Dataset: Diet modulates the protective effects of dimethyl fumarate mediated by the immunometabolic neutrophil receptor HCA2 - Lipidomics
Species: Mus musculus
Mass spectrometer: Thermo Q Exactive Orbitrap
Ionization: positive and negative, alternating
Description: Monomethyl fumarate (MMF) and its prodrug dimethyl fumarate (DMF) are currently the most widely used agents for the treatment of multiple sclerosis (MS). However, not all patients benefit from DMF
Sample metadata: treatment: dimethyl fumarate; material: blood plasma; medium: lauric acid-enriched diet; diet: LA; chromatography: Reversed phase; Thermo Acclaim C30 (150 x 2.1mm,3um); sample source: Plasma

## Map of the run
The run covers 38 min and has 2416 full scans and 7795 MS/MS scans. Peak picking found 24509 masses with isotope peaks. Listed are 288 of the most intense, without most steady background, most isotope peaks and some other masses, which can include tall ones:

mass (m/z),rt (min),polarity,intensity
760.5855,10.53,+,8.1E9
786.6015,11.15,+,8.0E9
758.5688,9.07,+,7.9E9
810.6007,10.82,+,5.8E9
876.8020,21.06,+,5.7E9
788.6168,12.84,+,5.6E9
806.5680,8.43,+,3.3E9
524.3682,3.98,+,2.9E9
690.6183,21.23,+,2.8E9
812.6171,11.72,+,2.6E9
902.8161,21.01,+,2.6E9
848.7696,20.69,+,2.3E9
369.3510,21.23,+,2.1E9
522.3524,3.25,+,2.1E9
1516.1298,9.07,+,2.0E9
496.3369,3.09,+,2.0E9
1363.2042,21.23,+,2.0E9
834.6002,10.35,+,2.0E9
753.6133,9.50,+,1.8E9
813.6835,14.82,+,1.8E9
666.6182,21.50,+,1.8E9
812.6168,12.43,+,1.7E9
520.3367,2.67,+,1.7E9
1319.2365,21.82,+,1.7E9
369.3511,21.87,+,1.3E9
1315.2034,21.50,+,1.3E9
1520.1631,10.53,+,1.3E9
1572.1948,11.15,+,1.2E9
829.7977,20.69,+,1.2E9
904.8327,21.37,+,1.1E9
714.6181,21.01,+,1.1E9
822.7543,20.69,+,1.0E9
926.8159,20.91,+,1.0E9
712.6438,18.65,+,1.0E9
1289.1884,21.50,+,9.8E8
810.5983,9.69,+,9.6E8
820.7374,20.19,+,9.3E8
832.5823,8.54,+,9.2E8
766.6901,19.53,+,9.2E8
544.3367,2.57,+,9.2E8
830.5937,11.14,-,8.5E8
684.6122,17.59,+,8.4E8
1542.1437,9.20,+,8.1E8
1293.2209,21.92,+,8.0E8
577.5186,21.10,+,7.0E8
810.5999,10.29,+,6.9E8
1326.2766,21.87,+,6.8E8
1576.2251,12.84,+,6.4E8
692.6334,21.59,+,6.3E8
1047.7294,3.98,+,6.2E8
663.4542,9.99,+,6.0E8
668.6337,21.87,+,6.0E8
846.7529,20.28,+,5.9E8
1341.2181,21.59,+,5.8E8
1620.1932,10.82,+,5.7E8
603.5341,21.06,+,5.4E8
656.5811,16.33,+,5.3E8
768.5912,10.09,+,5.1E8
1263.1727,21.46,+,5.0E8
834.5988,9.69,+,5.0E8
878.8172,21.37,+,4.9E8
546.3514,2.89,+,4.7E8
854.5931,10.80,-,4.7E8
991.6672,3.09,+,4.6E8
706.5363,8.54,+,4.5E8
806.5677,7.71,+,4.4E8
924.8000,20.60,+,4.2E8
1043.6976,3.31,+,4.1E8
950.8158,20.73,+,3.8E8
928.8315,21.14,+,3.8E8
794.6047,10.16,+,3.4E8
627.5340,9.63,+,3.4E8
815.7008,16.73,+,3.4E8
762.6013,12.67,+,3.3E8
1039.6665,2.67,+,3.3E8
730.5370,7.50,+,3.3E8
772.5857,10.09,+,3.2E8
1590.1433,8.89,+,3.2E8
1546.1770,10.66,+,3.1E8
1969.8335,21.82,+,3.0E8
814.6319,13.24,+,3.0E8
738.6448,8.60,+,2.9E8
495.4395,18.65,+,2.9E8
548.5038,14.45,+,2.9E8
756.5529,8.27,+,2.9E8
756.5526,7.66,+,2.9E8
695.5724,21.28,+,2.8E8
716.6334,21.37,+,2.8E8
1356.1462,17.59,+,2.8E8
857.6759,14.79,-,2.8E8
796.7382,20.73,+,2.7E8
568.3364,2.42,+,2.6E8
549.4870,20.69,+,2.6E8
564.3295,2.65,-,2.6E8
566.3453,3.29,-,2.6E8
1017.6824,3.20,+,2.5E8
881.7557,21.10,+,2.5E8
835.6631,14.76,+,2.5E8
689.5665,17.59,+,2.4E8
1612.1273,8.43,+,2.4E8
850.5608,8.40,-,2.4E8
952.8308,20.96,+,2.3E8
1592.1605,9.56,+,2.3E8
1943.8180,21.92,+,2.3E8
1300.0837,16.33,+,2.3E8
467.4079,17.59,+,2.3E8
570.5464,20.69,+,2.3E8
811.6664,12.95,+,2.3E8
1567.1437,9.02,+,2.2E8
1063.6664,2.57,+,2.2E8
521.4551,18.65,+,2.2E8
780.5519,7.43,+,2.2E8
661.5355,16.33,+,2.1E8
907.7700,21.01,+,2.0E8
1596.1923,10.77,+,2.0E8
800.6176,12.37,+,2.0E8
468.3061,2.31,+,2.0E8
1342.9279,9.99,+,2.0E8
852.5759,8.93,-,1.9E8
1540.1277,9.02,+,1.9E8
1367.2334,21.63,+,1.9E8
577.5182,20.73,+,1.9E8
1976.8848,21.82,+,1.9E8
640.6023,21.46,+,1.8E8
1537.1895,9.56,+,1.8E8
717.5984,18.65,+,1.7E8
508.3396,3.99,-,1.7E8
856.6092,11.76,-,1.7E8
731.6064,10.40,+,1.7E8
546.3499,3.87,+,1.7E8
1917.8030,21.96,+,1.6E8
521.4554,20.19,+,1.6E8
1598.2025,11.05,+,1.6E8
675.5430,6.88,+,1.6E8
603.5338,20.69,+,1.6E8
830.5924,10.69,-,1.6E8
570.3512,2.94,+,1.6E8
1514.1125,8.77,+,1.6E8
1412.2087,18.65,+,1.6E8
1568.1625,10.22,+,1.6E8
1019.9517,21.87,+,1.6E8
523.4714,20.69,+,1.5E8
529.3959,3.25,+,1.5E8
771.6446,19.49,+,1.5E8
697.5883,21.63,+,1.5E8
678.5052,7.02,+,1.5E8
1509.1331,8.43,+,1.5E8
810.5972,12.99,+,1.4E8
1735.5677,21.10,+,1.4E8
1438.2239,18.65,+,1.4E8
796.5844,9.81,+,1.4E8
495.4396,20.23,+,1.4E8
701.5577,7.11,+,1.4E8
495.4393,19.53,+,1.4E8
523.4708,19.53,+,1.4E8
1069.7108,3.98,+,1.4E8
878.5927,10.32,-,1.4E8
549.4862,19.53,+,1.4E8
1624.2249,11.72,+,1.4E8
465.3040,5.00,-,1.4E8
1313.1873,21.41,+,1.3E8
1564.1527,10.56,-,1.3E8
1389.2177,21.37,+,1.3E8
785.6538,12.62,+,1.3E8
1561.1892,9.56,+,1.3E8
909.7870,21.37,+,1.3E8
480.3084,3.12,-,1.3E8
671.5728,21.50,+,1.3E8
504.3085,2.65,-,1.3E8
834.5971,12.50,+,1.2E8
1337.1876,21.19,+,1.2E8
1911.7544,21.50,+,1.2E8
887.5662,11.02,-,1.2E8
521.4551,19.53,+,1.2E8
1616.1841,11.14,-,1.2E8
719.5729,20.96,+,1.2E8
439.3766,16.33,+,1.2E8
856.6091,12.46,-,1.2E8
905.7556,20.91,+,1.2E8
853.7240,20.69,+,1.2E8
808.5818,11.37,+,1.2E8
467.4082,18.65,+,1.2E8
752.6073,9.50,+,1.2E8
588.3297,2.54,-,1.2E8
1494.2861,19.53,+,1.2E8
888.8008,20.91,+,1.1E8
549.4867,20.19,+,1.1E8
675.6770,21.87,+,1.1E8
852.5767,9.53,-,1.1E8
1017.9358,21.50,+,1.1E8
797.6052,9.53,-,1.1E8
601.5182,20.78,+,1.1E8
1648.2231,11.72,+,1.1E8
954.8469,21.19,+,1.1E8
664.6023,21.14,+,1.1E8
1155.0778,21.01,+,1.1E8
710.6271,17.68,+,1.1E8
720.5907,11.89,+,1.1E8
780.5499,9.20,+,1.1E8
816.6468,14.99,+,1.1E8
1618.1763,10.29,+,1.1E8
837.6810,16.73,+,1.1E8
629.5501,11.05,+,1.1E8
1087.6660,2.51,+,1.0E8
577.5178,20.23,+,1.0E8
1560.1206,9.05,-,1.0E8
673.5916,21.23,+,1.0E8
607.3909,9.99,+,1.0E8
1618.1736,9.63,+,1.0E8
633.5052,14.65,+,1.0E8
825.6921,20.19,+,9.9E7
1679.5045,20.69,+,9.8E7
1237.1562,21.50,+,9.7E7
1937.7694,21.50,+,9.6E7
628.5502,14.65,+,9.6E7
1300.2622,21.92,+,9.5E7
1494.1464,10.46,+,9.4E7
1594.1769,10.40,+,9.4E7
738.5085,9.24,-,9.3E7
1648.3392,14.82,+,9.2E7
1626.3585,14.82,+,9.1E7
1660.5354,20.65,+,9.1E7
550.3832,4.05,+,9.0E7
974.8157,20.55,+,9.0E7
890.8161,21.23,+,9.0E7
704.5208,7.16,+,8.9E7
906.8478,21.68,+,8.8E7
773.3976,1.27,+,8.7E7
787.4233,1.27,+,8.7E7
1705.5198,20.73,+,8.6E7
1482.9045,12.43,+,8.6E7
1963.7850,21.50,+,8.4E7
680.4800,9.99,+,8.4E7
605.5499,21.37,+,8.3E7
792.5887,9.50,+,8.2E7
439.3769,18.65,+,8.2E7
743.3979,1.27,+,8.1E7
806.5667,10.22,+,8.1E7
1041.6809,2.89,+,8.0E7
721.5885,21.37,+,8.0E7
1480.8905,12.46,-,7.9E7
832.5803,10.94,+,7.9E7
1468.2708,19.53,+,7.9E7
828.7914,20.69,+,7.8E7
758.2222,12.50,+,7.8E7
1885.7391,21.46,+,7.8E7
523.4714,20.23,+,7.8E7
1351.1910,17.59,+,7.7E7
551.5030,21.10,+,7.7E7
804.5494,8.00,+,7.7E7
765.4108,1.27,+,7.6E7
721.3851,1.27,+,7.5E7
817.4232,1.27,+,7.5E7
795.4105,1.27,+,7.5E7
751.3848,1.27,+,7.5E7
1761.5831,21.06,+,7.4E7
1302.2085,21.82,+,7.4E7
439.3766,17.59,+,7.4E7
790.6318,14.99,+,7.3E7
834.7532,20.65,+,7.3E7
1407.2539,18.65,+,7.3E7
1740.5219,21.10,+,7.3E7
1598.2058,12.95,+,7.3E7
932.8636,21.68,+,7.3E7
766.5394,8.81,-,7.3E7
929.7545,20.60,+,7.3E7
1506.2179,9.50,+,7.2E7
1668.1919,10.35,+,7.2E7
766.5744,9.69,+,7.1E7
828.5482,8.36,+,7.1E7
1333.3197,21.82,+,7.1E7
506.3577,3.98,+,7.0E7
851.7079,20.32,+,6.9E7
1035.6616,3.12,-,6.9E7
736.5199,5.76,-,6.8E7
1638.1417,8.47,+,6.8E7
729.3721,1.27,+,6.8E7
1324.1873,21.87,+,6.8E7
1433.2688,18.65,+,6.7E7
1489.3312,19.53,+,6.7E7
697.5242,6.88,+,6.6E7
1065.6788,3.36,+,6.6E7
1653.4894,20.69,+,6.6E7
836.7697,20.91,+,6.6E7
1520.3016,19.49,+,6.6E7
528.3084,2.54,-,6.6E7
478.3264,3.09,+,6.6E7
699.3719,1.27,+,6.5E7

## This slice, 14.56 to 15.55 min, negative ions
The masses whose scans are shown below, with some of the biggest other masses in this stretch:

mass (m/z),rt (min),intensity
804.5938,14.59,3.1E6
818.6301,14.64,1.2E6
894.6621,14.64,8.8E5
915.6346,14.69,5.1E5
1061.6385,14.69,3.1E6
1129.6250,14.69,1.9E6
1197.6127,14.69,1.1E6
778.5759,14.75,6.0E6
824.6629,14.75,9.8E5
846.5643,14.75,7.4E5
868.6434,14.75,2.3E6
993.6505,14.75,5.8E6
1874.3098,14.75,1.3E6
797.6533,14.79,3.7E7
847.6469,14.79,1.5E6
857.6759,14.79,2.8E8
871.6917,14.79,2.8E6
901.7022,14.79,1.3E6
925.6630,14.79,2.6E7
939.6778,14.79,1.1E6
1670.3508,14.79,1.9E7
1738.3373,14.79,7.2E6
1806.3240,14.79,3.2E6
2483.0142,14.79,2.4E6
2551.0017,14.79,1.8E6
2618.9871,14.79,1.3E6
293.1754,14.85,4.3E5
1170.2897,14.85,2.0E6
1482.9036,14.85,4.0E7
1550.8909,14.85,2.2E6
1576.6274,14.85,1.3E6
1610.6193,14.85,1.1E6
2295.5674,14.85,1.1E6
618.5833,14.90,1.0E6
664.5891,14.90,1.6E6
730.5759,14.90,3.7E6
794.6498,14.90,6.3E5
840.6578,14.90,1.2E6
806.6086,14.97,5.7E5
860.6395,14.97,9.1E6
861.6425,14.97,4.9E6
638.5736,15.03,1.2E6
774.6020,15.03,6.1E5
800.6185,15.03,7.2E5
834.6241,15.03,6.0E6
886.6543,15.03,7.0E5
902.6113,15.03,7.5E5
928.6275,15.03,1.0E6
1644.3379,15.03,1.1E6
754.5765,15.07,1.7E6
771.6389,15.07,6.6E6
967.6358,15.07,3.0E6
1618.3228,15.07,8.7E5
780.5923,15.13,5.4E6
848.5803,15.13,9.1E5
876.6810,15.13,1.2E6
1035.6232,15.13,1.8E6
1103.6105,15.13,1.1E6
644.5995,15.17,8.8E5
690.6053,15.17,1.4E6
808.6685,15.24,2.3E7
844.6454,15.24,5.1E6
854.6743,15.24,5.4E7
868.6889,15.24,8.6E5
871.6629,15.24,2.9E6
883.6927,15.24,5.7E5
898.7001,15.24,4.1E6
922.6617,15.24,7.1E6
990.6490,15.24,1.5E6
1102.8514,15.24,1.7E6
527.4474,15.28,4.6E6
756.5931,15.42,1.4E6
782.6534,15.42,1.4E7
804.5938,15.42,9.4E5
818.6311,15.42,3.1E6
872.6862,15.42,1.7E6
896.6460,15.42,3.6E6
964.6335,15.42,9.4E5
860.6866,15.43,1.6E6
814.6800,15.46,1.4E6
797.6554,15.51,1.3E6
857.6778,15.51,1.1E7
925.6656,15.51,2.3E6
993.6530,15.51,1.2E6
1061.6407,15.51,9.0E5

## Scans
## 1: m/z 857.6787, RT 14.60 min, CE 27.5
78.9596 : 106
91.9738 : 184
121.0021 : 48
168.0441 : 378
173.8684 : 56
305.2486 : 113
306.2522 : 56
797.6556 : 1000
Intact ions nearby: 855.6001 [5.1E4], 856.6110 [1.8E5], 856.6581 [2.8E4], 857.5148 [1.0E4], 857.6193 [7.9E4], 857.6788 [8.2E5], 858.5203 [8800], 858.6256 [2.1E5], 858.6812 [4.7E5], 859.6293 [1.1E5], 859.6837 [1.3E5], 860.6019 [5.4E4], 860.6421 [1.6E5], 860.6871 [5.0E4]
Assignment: Lipid: SM 42:2;O2 (C47H93N2O6P, [M+HCOO]-). Only the total of carbons and double bonds is known.
Annotated peaks: 797.6556 = C46H90N2O6P- (C2H4O2 lost); 305.2486 = C20H33O2-; 168.0441 = C4H11NO4P-; 78.9596 = O3P-

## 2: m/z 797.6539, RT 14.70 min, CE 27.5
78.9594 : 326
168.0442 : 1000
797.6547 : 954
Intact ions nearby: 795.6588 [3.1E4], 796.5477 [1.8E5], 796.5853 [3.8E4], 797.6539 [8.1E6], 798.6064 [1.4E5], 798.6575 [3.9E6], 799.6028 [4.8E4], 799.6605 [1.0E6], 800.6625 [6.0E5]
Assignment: Elutes with scan 1, whose fragments include this mass, so it may be a piece broken off in the ion source. From this scan alone: Likely formula C46H91N2O6P ([M-H]-, ion C46H90N2O6P-). (p = 0.88).
Annotated peaks: 797.6547 = C46H90N2O6P- precursor; 168.0442 = C4H11NO4P-; 78.9594 = O3P-

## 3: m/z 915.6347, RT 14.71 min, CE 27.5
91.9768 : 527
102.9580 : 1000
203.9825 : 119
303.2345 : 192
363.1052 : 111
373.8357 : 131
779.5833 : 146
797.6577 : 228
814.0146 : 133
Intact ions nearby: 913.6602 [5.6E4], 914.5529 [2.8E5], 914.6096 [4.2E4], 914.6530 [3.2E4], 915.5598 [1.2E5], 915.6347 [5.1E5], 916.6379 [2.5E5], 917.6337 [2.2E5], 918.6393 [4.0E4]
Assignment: Best ion formula, uncertain: C48H94ClN2NaO8P-. This ion alone may not settle the call. (p = 0.62).
Annotated peaks: 303.2345 = C20H31O2-

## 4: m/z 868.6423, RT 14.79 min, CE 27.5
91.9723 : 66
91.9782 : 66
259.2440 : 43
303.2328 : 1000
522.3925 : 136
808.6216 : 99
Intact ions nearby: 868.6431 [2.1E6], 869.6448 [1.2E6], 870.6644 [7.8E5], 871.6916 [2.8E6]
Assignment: Probably PC O-40:4, C48H90NO7P, as [M+HCOO]-. (p = 0.71).
Annotated peaks: 808.6216 = C47H87NO7P- (C2H4O2 lost); 522.3925 = C27H57NO6P-; 303.2328 = C20H31O2-; 259.2440 = C19H31-

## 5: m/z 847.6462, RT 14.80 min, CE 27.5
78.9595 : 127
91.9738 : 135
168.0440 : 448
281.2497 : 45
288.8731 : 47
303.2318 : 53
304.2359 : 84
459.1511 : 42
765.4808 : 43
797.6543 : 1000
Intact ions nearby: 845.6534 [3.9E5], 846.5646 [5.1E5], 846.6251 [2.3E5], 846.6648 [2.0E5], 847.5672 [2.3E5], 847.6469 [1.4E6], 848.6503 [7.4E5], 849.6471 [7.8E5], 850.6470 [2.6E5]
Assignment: Comes out with scan 1, and the two masses fit one molecule, C47H93N2O6P, as [M+HCOO]- there and [M+Cl]- here. A weak lead: SM 42:2;O2, C47H93N2O6P, [M+Cl]-. (p = 0.53).
Annotated peaks: 281.2497 = C18H33O2-

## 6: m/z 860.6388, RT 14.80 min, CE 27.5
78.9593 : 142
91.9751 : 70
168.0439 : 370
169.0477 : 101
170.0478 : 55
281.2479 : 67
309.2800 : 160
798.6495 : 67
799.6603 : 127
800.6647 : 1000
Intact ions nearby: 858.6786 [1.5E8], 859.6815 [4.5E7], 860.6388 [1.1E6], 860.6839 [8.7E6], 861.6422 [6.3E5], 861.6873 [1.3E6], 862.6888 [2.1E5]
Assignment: Best ion formula, uncertain: C47H91NO10P-. The spectrum may be mixed.

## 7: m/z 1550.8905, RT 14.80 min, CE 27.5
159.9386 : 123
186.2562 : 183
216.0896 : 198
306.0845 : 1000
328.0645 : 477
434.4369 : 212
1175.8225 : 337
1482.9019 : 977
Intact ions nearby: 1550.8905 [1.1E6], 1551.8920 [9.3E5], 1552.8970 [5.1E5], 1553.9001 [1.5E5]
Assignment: [M-H+HCOONa]- of C73H133N3O27; a weak lead is CCCCCCCCCCCCCC=CC(O)C(COC1OC(CO)C(OC2OC(CO)C(OC3OC(CO)C(O)C(O)C3NC(C)=O)C(OC3(C(=O)O)CC(O)C(NC(=O)CO)C(C(O)C(O)CO)O3)C2O)C(O)C1O)NC(=O)CCCCCCCCCCCCCCCCCCCCCCC or something close to it. This ion alone may not settle the call. (p = 0.51).
Annotated peaks: 216.0896 = C9H14NO5-

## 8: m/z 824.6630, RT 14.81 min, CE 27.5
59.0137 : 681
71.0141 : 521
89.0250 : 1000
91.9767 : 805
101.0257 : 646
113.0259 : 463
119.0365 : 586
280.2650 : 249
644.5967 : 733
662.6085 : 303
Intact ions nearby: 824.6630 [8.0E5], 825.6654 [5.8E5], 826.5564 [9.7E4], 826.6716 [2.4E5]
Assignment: Probably HexCer 42:2;O3, C48H91NO9, as [M-H]-. (p = 0.87).
Annotated peaks: 662.6085 = C42H80NO4-; 644.5967 = C42H78NO3-; 280.2650 = C18H34NO-; 119.0365 = C4H7O4-; 113.0259 = C5H5O3-; 101.0257 = C4H5O3-; 89.0250 = C3H5O3-; 71.0141 = C3H3O2-; 59.0137 = C2H3O2-

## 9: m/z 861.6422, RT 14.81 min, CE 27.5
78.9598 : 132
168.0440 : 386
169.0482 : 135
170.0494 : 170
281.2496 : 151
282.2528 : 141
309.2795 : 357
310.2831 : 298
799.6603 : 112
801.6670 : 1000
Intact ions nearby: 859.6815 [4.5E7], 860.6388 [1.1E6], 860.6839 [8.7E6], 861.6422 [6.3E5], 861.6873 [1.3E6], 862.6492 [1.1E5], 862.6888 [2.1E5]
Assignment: Ion formula C47H91NO10P-; adduct and structure open. (p = 0.91) Likely class: Glycerophospholipids. The selected precursor is its M+1 isotope peak. The spectrum may be mixed.

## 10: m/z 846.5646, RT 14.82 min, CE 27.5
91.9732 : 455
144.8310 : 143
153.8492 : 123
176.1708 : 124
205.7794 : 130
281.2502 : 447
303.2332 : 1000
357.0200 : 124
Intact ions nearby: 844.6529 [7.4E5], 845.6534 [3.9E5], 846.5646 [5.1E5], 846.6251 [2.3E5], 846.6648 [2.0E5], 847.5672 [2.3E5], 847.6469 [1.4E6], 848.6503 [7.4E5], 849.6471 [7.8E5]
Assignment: Best ion formula, uncertain: C48H81NO9P-. (p = 0.59).
Annotated peaks: 303.2332 = C20H31O2-; 281.2502 = C18H33O2-

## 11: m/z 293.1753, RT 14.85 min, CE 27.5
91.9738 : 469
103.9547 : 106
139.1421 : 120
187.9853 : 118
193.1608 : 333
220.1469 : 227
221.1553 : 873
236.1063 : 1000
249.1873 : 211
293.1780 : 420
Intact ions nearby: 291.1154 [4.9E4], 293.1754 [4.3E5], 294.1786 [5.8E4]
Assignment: [M-H]- of C17H26O4; probably CC(C)(C)C1=CC(O)(CCC(=O)O)C=C(C(C)(C)C)C1=O or a near isomer. (p = 0.78). Likely class: Prenol lipids.
Annotated peaks: 293.1780 = C17H25O4- precursor; 249.1873 = C16H25O2- (CO2 lost); 221.1553 = C14H21O2- (C3H4O2 lost); 193.1608 = C13H21O-
Ranked candidates for C17H26O4 [M-H]-: CC(C)(C)C1=CC(O)(CCC(=O)O)C=C(C(C)(C)C)C1=O, p=0.42; none of these, p=0.58

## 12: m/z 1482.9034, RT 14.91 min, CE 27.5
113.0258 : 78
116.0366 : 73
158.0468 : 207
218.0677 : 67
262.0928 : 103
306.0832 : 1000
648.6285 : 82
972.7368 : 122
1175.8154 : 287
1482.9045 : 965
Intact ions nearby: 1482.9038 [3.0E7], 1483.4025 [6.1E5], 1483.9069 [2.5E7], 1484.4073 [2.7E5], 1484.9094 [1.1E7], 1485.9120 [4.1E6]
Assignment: Comes out with scan 7, and the two masses fit one molecule, C73H133N3O27, as [M-H+HCOONa]- there and [M-H]- here. The ion is then C73H132N3O27-.
Annotated peaks: 1482.9045 = C73H132N3O27- precursor; 306.0832 = C11H16NO9-; 262.0928 = C10H16NO7-; 218.0677 = C8H12NO6-; 158.0468 = C6H8NO4-; 116.0366 = C4H6NO3-; 113.0258 = C5H5O3-

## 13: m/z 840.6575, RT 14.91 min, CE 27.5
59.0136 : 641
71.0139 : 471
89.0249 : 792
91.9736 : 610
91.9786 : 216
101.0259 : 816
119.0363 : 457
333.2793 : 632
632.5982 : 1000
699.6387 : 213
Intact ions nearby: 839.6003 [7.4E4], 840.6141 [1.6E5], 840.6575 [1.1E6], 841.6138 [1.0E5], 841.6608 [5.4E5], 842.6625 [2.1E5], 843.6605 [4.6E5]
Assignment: Best ion formula, uncertain: C48H90NO10-. (p = 0.65).
Annotated peaks: 632.5982 = C41H78NO3-; 333.2793 = C22H37O2-; 119.0363 = C4H7O4-; 101.0259 = C4H5O3-; 89.0249 = C3H5O3-; 71.0139 = C3H3O2-; 59.0136 = C2H3O2-

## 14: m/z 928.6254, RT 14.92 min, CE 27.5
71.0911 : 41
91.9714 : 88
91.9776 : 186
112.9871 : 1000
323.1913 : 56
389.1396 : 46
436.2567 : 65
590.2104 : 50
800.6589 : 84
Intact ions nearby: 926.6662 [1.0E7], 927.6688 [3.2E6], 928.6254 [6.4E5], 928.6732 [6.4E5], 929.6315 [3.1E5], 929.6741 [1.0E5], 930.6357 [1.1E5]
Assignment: Best ion formula, uncertain: C48H92NNaO12P-. This ion alone may not settle the call. (p = 0.80)

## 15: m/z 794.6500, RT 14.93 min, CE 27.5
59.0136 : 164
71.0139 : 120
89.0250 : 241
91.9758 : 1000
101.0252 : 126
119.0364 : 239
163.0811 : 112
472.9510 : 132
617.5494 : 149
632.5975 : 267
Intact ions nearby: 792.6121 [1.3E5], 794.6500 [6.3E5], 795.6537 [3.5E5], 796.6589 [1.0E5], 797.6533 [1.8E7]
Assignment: [M-H]- of HexCer 41:2;O2, C47H89NO8. (p = 0.93).
Annotated peaks: 632.5975 = C41H78NO3-; 617.5494 = C40H73O4-; 119.0364 = C4H7O4-; 101.0252 = C4H5O3-; 89.0250 = C3H5O3-; 71.0139 = C3H3O2-; 59.0136 = C2H3O2-

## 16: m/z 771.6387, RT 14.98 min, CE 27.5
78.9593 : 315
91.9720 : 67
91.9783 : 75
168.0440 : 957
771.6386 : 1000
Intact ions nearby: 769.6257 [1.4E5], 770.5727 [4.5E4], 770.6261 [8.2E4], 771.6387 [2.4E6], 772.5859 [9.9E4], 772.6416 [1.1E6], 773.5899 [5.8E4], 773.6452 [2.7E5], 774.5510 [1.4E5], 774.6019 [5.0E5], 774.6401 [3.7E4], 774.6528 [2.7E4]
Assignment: Likely formula C44H89N2O6P ([M-H]-, ion C44H88N2O6P-). (p = 0.82).
Annotated peaks: 771.6386 = C44H88N2O6P- precursor; 168.0440 = C4H11NO4P-; 78.9593 = O3P-

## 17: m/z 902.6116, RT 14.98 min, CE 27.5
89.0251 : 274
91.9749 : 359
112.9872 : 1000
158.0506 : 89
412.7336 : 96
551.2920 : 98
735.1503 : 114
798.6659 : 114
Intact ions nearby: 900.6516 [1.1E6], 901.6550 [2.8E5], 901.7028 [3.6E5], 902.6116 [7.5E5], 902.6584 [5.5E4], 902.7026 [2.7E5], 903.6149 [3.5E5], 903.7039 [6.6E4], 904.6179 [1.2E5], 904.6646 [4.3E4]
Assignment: Best ion formula, uncertain: C46H90NNaO12P-. This ion alone may not settle the call. (p = 0.65).
Annotated peaks: 89.0251 = C3H5O3-

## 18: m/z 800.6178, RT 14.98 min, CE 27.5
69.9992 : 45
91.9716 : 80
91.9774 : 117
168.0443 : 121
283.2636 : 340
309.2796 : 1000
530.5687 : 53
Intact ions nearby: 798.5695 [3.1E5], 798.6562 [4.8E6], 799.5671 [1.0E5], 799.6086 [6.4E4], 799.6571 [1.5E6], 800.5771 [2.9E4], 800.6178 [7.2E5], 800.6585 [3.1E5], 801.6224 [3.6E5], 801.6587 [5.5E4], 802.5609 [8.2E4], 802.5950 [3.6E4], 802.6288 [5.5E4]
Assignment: Likely formula C45H88NO8P ([M-H]-, ion C45H87NO8P-). (p = 0.99). Likely class: Glycerophospholipids.
Annotated peaks: 530.5687 = C37H72N-; 309.2796 = C20H37O2-; 283.2636 = C18H35O2-; 168.0443 = C4H11NO4P-

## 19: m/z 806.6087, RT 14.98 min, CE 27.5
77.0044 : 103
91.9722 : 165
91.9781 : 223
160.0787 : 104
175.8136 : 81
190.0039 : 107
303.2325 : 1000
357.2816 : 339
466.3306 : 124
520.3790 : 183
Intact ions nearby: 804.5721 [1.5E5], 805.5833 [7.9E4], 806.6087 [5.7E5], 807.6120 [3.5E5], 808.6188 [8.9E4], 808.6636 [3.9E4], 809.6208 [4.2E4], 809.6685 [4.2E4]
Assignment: Likely formula C47H86NO7P ([M-H]-, ion C47H85NO7P-). (p = 0.78). Likely class: Glycerophospholipids. A better scan would help confirm this.
Annotated peaks: 520.3790 = C27H55NO6P-; 466.3306 = C23H49NO6P-; 357.2816 = C24H37O2-; 303.2325 = C20H31O2-; 160.0787 = C10H10NO-

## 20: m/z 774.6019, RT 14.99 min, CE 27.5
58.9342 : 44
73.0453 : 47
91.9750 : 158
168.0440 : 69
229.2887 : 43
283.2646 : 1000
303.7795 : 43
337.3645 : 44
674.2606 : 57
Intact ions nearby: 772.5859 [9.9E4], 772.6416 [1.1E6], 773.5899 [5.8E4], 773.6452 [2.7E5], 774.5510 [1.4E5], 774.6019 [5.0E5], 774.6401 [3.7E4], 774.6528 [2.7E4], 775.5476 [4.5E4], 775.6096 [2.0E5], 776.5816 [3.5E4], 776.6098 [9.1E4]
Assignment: Likely formula C43H86NO8P ([M-H]-, ion C43H85NO8P-). (p = 0.71).
Annotated peaks: 283.2646 = C18H35O2-; 168.0440 = C4H11NO4P-
Ranked candidates for C43H86NO8P [M-H]-: 1,2-Distearoyl-glycero-3-phospho-N,N-dimethylethanolamine, CCCCCCCCCCCCCCCCCC(=O)OCC(COP(=O)(O)OCCN(C)C)OC(=O)CCCCCCCCCCCCCCCCC, p=0.39; none of these, p=0.61

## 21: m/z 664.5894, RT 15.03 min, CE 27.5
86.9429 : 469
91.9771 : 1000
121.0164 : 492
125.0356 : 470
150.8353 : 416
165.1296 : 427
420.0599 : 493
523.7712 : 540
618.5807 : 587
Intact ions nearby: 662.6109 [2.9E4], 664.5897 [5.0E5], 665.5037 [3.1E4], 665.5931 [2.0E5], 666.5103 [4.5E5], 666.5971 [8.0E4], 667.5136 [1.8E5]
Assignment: Best ion formula, uncertain: C41H78NO5-. Much of the strong signal is not assigned to this ion.

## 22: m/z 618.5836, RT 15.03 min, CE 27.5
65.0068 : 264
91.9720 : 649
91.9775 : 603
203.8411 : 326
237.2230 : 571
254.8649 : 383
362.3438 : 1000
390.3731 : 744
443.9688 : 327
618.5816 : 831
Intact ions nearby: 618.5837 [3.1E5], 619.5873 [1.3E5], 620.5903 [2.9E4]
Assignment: Probably Cer 40:2;O2, C40H77NO3, as [M-H]-.

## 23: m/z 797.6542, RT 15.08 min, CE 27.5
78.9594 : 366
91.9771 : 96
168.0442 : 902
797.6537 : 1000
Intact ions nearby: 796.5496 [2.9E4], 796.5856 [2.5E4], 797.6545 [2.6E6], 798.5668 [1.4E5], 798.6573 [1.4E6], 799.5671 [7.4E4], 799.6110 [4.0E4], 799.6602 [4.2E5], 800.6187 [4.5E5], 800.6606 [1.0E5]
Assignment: This mass peaks at the same time as that of scan 1, which has this ion among its fragments, so it may be a piece formed before the scan. From this scan alone: Probably SM 41:2;O2, C46H91N2O6P, as [M-H]-. (p = 0.85).
Annotated peaks: 797.6537 = C46H90N2O6P- precursor; 168.0442 = C4H11NO4P-; 78.9594 = O3P-

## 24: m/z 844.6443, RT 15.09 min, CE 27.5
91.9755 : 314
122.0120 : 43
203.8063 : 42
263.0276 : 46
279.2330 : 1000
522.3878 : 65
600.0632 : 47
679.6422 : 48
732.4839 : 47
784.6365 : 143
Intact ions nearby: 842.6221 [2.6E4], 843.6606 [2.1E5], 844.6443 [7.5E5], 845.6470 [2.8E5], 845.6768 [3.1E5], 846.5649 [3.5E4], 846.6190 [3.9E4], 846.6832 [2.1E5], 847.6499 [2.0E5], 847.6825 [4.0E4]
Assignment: A weak lead: PC O-38:2, C46H90NO7P, [M+HCOO]-. (p = 0.69).
Annotated peaks: 279.2330 = C18H31O2-

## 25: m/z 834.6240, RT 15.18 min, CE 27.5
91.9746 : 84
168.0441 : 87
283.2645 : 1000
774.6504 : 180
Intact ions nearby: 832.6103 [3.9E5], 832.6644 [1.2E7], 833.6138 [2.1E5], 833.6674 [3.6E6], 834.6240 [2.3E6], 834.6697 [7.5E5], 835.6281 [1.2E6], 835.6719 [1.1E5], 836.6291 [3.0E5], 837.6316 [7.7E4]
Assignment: Probably PC 36:0, C44H88NO8P, as [M+HCOO]-. (p = 0.73).
Annotated peaks: 283.2645 = C18H35O2-; 168.0441 = C4H11NO4P-

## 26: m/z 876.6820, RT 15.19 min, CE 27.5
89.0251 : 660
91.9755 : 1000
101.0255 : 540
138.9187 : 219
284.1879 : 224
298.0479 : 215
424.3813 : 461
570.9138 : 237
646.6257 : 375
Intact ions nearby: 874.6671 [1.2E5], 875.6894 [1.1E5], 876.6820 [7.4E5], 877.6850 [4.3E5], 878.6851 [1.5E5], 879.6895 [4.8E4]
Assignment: Best ion formula, uncertain: C48H94NO12-. This ion alone may not settle the call. (p = 0.72).
Annotated peaks: 424.3813 = C26H50NO3-; 284.1879 = C15H26NO4-; 101.0255 = C4H5O3-; 89.0251 = C3H5O3-

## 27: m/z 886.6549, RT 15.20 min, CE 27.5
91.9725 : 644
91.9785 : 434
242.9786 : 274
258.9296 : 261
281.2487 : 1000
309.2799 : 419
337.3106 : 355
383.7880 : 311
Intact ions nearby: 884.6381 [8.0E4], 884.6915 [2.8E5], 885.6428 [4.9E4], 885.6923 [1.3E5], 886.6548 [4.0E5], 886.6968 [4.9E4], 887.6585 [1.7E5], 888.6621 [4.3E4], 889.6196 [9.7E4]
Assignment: Ion formula C49H93NO10P-; adduct and structure open.

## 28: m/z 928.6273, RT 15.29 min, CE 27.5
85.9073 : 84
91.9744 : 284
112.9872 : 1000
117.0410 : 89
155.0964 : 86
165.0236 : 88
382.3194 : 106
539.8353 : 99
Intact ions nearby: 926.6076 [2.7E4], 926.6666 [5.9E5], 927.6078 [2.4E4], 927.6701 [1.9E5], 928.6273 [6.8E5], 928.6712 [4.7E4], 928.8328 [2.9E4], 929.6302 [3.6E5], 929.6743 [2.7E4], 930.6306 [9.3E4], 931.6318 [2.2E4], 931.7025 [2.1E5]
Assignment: Best ion formula, uncertain: C48H92NNaO12P-. This ion alone may not settle the call. (p = 0.62)

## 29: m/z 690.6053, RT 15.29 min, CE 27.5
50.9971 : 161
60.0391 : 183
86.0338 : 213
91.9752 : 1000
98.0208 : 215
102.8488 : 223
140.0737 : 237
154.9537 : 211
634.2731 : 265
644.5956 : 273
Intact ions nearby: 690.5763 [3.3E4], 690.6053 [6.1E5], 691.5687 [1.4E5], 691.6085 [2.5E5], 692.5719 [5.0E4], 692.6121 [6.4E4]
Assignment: Best ion formula, uncertain: C43H80NO5-. A better scan would help confirm this. Much of the strong signal is not assigned to this ion.

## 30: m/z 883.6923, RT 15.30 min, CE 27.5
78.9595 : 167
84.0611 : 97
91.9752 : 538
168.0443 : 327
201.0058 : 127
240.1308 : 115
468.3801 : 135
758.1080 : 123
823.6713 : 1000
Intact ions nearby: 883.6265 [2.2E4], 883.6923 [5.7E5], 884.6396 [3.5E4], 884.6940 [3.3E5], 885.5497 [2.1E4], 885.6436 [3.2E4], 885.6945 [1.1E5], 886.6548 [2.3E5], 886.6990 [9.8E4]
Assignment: Level 3: SM 44:3;O2 | C49H95N2O6P | [M+HCOO]-.
Annotated peaks: 823.6713 = C48H92N2O6P- (C2H4O2 lost); 168.0443 = C4H11NO4P-; 78.9595 = O3P-

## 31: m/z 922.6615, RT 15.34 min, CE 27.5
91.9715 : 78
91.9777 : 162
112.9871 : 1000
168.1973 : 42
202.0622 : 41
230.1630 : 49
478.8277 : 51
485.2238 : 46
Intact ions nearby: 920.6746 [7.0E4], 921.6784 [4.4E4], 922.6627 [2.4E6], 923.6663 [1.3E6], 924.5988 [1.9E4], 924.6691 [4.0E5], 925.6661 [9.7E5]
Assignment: Probably HexCer 42:2;O2, C48H91NO8, as [M+CF3COO]-. This ion alone may not settle the call. (p = 0.87)

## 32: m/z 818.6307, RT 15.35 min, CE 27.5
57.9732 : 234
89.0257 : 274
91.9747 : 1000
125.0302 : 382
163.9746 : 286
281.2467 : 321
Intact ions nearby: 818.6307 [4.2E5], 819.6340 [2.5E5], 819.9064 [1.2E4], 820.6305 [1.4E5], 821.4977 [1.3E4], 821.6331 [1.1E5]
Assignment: Probably HexCer 40:1;O2, C46H89NO8, as [M+Cl]-. This ion alone may not settle the call. (p = 0.89).
Annotated peaks: 89.0257 = C3H5O3-

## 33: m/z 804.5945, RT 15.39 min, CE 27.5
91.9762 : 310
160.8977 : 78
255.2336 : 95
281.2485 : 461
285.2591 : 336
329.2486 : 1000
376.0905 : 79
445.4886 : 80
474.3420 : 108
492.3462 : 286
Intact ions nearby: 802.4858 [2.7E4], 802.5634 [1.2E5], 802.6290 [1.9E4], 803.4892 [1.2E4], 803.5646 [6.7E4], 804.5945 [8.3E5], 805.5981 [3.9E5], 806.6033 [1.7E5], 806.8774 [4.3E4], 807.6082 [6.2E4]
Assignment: Best ion formula, uncertain: C45H81F3NO7-. This ion alone may not settle the call. (p = 0.62).
Annotated peaks: 255.2336 = C16H31O2-

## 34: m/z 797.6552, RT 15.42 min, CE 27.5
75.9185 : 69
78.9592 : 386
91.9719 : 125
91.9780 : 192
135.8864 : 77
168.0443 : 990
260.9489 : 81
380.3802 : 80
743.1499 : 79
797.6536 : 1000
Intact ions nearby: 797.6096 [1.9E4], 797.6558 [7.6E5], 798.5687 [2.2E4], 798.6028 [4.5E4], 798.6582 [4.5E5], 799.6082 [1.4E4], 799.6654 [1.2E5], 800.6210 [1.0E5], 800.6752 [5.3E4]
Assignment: Probably SM 41:2;O2, C46H91N2O6P, as [M-H]-. (p = 0.82).
Annotated peaks: 797.6536 = C46H90N2O6P- precursor; 168.0443 = C4H11NO4P-; 78.9592 = O3P-

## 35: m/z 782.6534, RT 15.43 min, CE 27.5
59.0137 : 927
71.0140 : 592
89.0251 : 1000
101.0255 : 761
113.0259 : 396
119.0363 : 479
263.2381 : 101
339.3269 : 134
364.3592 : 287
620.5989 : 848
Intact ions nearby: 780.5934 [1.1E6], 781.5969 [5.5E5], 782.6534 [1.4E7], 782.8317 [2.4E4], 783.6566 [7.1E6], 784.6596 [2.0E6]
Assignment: Appears at about the same time as scan 32, and together they fit one molecule, C46H89NO8, as [M+Cl]- there and [M-H]- here. [M-H]- of HexCer 40:1;O2, C46H89NO8. (p = 0.96).
Annotated peaks: 620.5989 = C40H78NO3-; 364.3592 = C24H46NO-; 339.3269 = C22H43O2-; 263.2381 = C18H31O-; 119.0363 = C4H7O4-; 113.0259 = C5H5O3-; 101.0255 = C4H5O3-; 89.0251 = C3H5O3-; 71.0140 = C3H3O2-; 59.0137 = C2H3O2-

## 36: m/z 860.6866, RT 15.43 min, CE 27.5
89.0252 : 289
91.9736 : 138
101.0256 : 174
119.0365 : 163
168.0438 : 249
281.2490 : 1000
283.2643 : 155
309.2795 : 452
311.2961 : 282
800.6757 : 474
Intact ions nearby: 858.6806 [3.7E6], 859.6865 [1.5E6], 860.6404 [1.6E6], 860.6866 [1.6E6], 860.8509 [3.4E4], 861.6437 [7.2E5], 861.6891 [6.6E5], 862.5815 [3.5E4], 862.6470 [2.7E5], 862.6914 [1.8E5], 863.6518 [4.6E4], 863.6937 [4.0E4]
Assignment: Fragments with one fitting formula: 89.0252 C3H5O3-. Possible markers: 89.0252 (lactate). The spectrum may be mixed.

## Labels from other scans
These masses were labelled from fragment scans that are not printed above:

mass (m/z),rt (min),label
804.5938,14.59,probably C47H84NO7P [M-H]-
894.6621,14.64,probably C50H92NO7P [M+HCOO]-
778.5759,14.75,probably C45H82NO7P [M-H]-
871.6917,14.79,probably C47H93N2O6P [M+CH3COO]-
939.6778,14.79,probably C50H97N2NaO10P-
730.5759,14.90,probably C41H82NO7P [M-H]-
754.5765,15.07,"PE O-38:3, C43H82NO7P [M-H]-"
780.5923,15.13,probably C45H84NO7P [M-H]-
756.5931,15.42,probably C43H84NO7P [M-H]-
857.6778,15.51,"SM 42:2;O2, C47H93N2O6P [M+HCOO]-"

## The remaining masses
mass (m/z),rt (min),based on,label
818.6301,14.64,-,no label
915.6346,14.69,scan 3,tentatively C48H94ClN2NaO8P-
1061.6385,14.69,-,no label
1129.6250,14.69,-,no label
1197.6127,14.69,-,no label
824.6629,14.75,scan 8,"likely HexCer 42:2;O3, C48H91NO9 [M-H]-"
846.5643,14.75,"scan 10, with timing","tentatively C48H81NO9P-, though it may just be [M-H+HCOONa]- of the molecule that gives 778.5759 (C45H82NO7P)"
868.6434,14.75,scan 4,"likely PC O-40:4, C48H90NO7P [M+HCOO]-"
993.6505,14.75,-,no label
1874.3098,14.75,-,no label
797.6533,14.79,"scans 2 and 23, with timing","likely SM 41:2;O2, C46H91N2O6P [M-H]-, though it may just be an in-source fragment of the molecule that gives 857.6759 (SM 42:2;O2)"
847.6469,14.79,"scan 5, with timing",probably [M+Cl]- of the molecule that gives 857.6759 (SM 42:2;O2)
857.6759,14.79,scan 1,"SM 42:2;O2, C47H93N2O6P [M+HCOO]-"
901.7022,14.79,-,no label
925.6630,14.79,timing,probably [M+HCOO+HCOONa]- of the molecule that gives 857.6759 (SM 42:2;O2)
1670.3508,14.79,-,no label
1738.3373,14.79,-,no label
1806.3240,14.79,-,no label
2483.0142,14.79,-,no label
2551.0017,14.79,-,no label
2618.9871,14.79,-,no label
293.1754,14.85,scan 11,"likely CC(C)(C)C1=CC(O)(CCC(=O)O)C=C(C(C)(C)C)C1=O or an isomer, C17H26O4 [M-H]-, usually a lab contaminant"
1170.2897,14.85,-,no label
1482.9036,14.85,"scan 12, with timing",probably [M-H]- of the molecule that gives 1550.8909 (C73H133N3O27)
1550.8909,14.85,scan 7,"tentatively CCCCCCCCCCCCCC=CC(O)C(COC1OC(CO)C(OC2OC(CO)C(OC3OC(CO)C(O)C(O)C3NC(C)=O)C(OC3(C(=O)O)CC(O)C(NC(=O)CO)C(C(O)C(O)CO)O3)C2O)C(O)C1O)NC(=O)CCCCCCCCCCCCCCCCCCCCCCC or an isomer, C73H133N3O27 [M-H+HCOONa]-"
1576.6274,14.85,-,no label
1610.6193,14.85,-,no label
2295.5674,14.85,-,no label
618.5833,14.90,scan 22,"likely Cer 40:2;O2, C40H77NO3 [M-H]-"
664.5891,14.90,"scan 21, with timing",probably [M+HCOO]- of the molecule that gives 618.5833 (likely Cer 40:2;O2)
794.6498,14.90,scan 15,"HexCer 41:2;O2, C47H89NO8 [M-H]-"
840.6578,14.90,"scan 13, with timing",probably [M+HCOO]- of the molecule that gives 794.6498 (HexCer 41:2;O2)
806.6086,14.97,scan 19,probably C47H86NO7P [M-H]-
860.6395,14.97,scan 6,tentatively C47H91NO10P- (the spectrum may be mixed)
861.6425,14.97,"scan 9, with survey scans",probably an isotope peak of 860.6395
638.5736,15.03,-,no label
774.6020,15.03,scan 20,probably C43H86NO8P [M-H]-
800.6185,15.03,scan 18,probably C45H88NO8P [M-H]-
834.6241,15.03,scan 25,"likely PC 36:0, C44H88NO8P [M+HCOO]-"
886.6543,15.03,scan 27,probably C49H93NO10P-
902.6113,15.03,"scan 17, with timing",probably [M+HCOO+HCOONa]- of the molecule that gives 834.6241 (likely PC 36:0)
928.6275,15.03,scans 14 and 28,tentatively C48H92NNaO12P-
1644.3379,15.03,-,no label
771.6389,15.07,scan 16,probably C44H89N2O6P [M-H]-
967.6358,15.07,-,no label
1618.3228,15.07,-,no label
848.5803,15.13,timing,probably [M-H+HCOONa]- of the molecule that gives 780.5923 (C45H84NO7P)
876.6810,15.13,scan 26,tentatively C48H94NO12-
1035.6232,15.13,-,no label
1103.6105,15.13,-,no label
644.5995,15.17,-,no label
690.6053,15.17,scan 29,tentatively C43H80NO5- (the spectrum may be mixed)
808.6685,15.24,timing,probably [M-H]- of the molecule that gives 922.6617 (likely HexCer 42:2;O2)
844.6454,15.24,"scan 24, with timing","tentatively PC O-38:2, C46H90NO7P [M+HCOO]-, though it may just be [M+Cl]- of the molecule that gives 922.6617 (likely HexCer 42:2;O2)"
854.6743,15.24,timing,probably [M+HCOO]- of the molecule that gives 922.6617 (likely HexCer 42:2;O2)
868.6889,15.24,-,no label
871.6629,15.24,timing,probably [M+NO3]- of the molecule that gives 922.6617 (likely HexCer 42:2;O2)
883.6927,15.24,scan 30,"SM 44:3;O2, C49H95N2O6P [M+HCOO]-"
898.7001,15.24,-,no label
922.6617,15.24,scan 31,"likely HexCer 42:2;O2, C48H91NO8 [M+CF3COO]-"
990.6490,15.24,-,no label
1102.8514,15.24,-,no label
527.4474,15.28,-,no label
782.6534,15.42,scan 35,"HexCer 40:1;O2, C46H89NO8 [M-H]-"
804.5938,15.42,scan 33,tentatively C45H81F3NO7-
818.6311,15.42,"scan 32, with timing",probably [M+Cl]- of the molecule that gives 782.6534 (HexCer 40:1;O2)
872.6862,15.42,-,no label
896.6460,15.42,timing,probably [M+CF3COO]- of the molecule that gives 782.6534 (HexCer 40:1;O2)
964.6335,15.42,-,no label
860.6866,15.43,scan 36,no label
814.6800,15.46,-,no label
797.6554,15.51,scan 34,"likely SM 41:2;O2, C46H91N2O6P [M-H]-"
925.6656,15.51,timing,probably [M+HCOO+HCOONa]- of the molecule that gives 857.6778 (SM 42:2;O2)
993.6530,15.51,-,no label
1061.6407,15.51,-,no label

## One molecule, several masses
- At 14.79 min, 3 masses probably come from one molecule, SM 42:2;O2 (C47H93N2O6P): 857.6759 [M+HCOO]-, 847.6469 [M+Cl]- and 925.6630 [M+HCOO+HCOONa]-.
- At 14.85 min, 2 masses probably come from one molecule, tentatively CCCCCCCCCCCCCC=CC(O)C(COC1OC(CO)C(OC2OC(CO)C(OC3OC(CO)C(O)C(O)C3NC(C)=O)C(OC3(C(=O)O)CC(O)C(NC(=O)CO)C(C(O)C(O)CO)O3)C2O)C(O)C1O)NC(=O)CCCCCCCCCCCCCCCCCCCCCCC or an isomer (C73H133N3O27): 1550.8909 [M-H+HCOONa]- and 1482.9036 [M-H]-.
- At 14.90 min, 2 masses probably come from one molecule, likely Cer 40:2;O2 (C40H77NO3): 618.5833 [M-H]- and 664.5891 [M+HCOO]-.
- At 14.90 min, 2 masses probably come from one molecule, HexCer 41:2;O2 (C47H89NO8): 794.6498 [M-H]- and 840.6578 [M+HCOO]-.
- At 15.03 min, 2 masses probably come from one molecule, likely PC 36:0 (C44H88NO8P): 834.6241 [M+HCOO]- and 902.6113 [M+HCOO+HCOONa]-.
- At 15.13 min, 2 masses probably come from one molecule, C45H84NO7P: 780.5923 [M-H]- and 848.5803 [M-H+HCOONa]-.
- At 15.24 min, 4 masses probably come from one molecule, likely HexCer 42:2;O2 (C48H91NO8): 922.6617 [M+CF3COO]-, 808.6685 [M-H]-, 854.6743 [M+HCOO]- and 871.6629 [M+NO3]-.
- At 15.42 min, 3 masses probably come from one molecule, HexCer 40:1;O2 (C46H89NO8): 782.6534 [M-H]-, 818.6311 [M+Cl]- and 896.6460 [M+CF3COO]-.
- At 15.51 min, 2 masses probably come from one molecule, SM 42:2;O2 (C47H93N2O6P): 857.6778 [M+HCOO]- and 925.6656 [M+HCOO+HCOONa]-.